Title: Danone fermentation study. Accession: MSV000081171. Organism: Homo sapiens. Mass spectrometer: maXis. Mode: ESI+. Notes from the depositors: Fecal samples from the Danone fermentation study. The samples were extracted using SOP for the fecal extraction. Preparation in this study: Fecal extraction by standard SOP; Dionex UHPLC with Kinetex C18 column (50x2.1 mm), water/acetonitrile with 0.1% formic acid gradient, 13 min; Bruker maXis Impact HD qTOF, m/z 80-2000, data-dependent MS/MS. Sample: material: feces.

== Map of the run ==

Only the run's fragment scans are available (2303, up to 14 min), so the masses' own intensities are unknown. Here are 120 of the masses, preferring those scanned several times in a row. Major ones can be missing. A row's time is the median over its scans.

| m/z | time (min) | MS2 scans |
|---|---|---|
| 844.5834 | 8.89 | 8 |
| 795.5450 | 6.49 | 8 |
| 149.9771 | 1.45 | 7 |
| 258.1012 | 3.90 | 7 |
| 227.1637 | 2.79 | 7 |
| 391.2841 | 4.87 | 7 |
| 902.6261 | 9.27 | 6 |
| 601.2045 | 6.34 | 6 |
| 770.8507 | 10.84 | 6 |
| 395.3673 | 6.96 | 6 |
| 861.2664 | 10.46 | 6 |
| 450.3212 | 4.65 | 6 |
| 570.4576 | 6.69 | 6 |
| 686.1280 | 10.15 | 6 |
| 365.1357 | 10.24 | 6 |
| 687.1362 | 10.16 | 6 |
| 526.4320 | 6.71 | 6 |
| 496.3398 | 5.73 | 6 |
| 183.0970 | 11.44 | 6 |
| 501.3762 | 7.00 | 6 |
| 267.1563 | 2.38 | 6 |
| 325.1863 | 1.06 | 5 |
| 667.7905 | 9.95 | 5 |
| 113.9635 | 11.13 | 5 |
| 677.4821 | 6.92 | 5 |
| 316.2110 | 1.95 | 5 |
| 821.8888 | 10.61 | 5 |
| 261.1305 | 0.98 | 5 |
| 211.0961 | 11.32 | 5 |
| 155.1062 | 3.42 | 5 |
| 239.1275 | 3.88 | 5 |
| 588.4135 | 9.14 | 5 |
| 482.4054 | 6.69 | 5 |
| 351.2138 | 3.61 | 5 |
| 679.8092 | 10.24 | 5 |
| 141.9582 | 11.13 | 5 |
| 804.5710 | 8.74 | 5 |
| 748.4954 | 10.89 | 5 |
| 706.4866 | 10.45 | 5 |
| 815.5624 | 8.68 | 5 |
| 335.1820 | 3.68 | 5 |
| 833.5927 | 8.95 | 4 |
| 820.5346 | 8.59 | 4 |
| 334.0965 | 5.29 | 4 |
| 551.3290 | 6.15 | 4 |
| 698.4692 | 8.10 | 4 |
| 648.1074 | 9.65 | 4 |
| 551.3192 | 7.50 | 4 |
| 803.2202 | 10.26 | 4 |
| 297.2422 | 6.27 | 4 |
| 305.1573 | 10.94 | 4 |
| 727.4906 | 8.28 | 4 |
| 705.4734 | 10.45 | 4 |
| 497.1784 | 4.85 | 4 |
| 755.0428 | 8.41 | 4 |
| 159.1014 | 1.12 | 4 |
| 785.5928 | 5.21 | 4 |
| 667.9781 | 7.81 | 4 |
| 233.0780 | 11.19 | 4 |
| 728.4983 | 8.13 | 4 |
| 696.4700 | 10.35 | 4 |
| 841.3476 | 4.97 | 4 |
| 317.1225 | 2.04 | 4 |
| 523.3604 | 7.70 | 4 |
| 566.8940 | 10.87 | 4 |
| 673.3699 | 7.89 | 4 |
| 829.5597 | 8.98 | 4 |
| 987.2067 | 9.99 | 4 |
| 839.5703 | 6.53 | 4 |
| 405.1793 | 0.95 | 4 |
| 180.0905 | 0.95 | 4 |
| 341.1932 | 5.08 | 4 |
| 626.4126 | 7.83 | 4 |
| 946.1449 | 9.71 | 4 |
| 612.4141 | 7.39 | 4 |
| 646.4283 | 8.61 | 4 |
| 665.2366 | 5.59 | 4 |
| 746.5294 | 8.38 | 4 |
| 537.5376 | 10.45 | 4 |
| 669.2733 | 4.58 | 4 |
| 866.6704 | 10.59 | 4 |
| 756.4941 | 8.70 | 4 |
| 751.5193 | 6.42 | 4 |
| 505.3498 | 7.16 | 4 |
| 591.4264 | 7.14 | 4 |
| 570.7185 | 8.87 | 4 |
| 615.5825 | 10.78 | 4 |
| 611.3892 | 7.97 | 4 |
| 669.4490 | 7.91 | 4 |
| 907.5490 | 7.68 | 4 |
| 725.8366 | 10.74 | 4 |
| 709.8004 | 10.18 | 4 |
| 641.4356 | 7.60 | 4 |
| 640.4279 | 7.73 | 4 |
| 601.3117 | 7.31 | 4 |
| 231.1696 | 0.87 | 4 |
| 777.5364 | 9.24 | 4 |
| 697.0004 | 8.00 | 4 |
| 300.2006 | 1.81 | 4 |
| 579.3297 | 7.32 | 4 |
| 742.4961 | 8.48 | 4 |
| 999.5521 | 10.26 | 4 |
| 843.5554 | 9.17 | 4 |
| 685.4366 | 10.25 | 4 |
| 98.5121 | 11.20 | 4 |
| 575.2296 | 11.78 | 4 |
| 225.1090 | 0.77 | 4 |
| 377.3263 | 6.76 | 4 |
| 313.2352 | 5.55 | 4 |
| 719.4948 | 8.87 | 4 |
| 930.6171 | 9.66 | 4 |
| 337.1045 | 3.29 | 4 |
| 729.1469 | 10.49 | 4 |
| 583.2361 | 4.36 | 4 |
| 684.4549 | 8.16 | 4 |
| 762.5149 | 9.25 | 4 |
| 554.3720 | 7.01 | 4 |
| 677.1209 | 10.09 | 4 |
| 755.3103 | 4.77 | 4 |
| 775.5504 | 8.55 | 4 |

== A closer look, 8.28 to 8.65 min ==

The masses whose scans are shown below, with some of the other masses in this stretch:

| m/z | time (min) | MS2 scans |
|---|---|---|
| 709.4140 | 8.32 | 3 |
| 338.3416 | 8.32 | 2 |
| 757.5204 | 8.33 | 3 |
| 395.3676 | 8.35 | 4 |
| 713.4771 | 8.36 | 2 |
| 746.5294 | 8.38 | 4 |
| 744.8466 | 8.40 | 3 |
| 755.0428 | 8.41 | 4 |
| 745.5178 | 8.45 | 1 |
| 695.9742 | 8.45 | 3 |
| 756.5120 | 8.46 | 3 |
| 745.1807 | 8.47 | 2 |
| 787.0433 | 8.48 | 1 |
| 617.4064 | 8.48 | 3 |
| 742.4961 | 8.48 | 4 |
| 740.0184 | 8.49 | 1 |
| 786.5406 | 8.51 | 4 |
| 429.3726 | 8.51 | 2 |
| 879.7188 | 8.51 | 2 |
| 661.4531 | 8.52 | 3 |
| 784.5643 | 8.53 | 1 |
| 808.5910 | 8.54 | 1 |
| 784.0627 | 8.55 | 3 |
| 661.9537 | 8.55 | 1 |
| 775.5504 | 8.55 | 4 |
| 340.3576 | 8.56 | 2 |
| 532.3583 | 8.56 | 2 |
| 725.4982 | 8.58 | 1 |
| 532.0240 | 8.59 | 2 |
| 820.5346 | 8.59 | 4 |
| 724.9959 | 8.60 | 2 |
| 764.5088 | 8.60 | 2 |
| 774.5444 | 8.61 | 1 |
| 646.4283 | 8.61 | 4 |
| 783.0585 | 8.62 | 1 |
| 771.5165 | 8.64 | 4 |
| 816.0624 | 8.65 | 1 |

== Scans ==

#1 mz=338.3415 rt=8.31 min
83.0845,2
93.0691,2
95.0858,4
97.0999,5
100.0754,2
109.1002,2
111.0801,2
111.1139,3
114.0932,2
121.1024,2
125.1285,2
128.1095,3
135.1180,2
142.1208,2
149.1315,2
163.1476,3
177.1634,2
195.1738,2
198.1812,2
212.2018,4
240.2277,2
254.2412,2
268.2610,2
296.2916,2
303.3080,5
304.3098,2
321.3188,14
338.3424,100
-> The ion is C22H44NO+.

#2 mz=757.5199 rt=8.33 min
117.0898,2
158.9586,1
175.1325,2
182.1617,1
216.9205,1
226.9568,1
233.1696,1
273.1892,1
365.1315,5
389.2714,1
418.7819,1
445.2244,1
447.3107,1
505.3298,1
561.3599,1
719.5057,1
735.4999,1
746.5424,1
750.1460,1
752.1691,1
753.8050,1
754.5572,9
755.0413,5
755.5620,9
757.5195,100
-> Best ion formula, uncertain: C41H75NO9P+. The selected precursor is its M+1 isotope peak.

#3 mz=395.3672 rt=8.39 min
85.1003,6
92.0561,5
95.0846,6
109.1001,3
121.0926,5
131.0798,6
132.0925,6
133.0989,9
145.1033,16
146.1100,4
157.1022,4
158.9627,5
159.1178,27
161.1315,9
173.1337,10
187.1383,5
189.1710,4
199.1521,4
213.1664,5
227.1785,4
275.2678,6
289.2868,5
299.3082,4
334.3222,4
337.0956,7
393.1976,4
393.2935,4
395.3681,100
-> Best ion formula, uncertain: C29H47+.

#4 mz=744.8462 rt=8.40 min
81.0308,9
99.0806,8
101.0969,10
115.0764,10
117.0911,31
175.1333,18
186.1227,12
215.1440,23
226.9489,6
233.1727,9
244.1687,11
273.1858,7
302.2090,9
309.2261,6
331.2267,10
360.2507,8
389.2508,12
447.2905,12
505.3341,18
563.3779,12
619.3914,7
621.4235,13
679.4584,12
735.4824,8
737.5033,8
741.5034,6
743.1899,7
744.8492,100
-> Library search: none. No confident formula. Low-mass fragments fit 117.0911 C6H13O2+, 99.0806 C6H11O+.

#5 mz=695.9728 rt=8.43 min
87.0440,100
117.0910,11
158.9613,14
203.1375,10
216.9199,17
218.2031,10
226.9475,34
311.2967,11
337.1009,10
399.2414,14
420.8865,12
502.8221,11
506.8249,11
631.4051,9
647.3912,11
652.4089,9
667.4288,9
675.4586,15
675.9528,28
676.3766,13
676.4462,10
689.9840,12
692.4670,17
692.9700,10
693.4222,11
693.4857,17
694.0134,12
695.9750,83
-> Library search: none. No confident formula. Low-mass fragments fit 117.0910 C6H13O2+, 87.0440 C4H7O2+.

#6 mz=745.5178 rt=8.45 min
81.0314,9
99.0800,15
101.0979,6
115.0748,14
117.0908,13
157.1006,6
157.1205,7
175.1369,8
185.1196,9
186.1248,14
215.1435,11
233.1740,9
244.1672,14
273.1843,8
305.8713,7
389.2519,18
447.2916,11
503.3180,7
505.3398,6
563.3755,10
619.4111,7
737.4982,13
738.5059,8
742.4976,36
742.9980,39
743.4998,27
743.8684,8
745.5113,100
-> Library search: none. No confident formula. Low-mass fragments fit 157.1006 C12H13+, 117.0908 C6H13O2+, 115.0748 C6H11O2+, 99.0800 C6H11O+.

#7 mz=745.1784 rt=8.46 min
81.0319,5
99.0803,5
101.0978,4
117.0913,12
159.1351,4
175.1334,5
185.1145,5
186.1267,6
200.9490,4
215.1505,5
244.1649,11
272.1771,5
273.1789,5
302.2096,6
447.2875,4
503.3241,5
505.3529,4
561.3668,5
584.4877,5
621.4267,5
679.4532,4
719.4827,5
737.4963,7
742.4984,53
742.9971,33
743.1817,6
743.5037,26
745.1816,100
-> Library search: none. No confident formula. Low-mass fragments fit 117.0913 C6H13O2+, 99.0803 C6H11O+.

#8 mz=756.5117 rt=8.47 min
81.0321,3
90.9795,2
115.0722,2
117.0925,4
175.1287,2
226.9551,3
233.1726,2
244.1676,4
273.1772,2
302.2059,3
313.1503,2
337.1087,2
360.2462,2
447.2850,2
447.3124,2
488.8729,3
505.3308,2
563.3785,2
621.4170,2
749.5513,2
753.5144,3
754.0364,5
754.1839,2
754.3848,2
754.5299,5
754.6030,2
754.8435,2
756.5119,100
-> Best ion formula, uncertain: C41H71N3NaO8+. This ion alone may not settle the call.

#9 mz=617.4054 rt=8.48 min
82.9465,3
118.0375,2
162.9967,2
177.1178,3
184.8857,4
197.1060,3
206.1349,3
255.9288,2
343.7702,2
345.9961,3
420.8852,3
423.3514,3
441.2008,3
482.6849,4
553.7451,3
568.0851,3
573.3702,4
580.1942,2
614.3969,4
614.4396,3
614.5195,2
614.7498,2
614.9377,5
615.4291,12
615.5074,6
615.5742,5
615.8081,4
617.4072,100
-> Best ion formula, uncertain: C36H57O8+. A better scan would help confirm this.

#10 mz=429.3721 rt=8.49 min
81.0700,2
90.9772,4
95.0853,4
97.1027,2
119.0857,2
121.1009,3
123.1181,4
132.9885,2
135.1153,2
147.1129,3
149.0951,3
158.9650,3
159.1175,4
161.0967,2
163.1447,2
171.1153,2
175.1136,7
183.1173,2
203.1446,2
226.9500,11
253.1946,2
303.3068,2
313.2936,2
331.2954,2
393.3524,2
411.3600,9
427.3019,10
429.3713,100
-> The ion is C29H49O2+.

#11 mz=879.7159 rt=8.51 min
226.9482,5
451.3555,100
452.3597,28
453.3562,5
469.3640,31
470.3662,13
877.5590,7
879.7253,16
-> Best ion formula, uncertain: C58H96NaO4+. Confidence 0.88. Class: Steroids and steroid derivatives.
Annotated peaks:
  879.7253 C58H96NaO4+ (precursor)
  469.3640 C29H50NaO3+
  451.3555 C31H47O2+

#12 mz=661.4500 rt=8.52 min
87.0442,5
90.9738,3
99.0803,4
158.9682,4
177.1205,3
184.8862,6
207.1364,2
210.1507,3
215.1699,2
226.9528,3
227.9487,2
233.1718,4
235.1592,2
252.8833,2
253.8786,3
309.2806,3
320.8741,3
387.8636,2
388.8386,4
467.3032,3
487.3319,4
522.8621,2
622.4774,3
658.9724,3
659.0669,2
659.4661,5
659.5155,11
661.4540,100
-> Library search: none. No confident formula. Low-mass fragments fit 99.0803 C6H11O+, 87.0442 C4H7O2+.

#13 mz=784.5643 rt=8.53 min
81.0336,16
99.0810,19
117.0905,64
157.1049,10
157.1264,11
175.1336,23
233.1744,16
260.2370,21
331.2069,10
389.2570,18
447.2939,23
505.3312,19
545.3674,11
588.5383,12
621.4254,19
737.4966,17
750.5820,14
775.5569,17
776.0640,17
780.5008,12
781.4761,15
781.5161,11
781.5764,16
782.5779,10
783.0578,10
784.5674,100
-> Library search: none. No confident formula. Low-mass fragments fit 117.0905 C6H13O2+, 81.0336 C5H5O+.

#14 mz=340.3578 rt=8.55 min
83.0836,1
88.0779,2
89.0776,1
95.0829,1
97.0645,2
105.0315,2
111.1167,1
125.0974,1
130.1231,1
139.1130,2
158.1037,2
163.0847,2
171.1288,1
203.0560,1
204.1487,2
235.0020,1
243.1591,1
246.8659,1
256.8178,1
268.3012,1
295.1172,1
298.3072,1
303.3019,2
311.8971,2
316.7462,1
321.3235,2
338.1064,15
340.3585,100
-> Best ion formula, uncertain: C22H46NO+. A better scan would help confirm this.

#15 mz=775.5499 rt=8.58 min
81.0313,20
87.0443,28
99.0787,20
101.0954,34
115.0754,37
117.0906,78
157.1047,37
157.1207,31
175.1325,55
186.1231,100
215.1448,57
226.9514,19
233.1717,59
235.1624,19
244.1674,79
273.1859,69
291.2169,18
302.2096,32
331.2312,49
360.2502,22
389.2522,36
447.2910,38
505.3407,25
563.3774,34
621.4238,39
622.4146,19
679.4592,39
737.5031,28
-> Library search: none. No confident formula. Low-mass fragments fit 117.0906 C6H13O2+, 115.0754 C6H11O2+, 87.0443 C4H7O2+.

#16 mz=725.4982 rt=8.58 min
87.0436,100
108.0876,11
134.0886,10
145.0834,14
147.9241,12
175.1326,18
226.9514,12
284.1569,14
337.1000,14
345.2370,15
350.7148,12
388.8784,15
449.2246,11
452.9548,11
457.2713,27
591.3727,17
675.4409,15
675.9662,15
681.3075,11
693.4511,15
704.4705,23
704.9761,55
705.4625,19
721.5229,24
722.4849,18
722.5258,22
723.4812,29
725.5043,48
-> Best ion formula, uncertain: C44H69O8+.

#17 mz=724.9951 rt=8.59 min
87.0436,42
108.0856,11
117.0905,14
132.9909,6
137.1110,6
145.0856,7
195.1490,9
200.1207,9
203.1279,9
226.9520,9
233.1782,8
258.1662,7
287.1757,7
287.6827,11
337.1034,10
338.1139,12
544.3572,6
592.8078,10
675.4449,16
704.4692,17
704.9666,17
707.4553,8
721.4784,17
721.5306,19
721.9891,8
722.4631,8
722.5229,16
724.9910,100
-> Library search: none. No confident formula. Low-mass fragments fit 145.0856 C7H13O3+, 117.0905 C6H13O2+, 87.0436 C4H7O2+.

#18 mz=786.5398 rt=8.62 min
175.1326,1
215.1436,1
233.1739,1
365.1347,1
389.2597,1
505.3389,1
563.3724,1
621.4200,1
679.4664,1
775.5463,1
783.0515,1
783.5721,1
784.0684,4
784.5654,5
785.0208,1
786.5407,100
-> Best ion formula, uncertain: C46H77NO7P+. A better scan would help confirm this.

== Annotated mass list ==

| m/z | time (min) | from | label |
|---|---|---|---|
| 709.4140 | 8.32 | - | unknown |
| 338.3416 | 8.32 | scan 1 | probably C22H44NO+ |
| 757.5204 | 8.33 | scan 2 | perhaps an isotope peak of C41H75NO9P+ |
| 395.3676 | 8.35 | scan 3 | tentatively C29H47+ |
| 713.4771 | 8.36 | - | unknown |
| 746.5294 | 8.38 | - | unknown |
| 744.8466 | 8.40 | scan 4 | unknown |
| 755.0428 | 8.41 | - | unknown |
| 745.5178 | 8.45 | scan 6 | unknown |
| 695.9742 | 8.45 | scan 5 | unknown |
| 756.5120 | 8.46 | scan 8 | tentatively C41H71N3NaO8+ |
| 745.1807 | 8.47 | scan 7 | unknown |
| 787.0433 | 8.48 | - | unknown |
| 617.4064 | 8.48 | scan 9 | tentatively C36H57O8+ |
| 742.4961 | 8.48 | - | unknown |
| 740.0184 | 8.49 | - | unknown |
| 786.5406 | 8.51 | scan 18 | tentatively C46H77NO7P+ |
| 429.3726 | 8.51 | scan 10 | probably C29H49O2+ |
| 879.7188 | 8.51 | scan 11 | tentatively C58H96NaO4+ |
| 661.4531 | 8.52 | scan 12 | unknown |
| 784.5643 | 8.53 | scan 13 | unknown |
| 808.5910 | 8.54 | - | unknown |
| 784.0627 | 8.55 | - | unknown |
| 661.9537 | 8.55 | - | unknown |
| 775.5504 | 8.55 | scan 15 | unknown |
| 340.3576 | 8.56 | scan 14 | tentatively C22H46NO+ |
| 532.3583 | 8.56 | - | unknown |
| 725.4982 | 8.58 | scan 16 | tentatively C44H69O8+ |
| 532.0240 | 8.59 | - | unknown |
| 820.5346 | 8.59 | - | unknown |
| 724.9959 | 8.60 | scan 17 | unknown |
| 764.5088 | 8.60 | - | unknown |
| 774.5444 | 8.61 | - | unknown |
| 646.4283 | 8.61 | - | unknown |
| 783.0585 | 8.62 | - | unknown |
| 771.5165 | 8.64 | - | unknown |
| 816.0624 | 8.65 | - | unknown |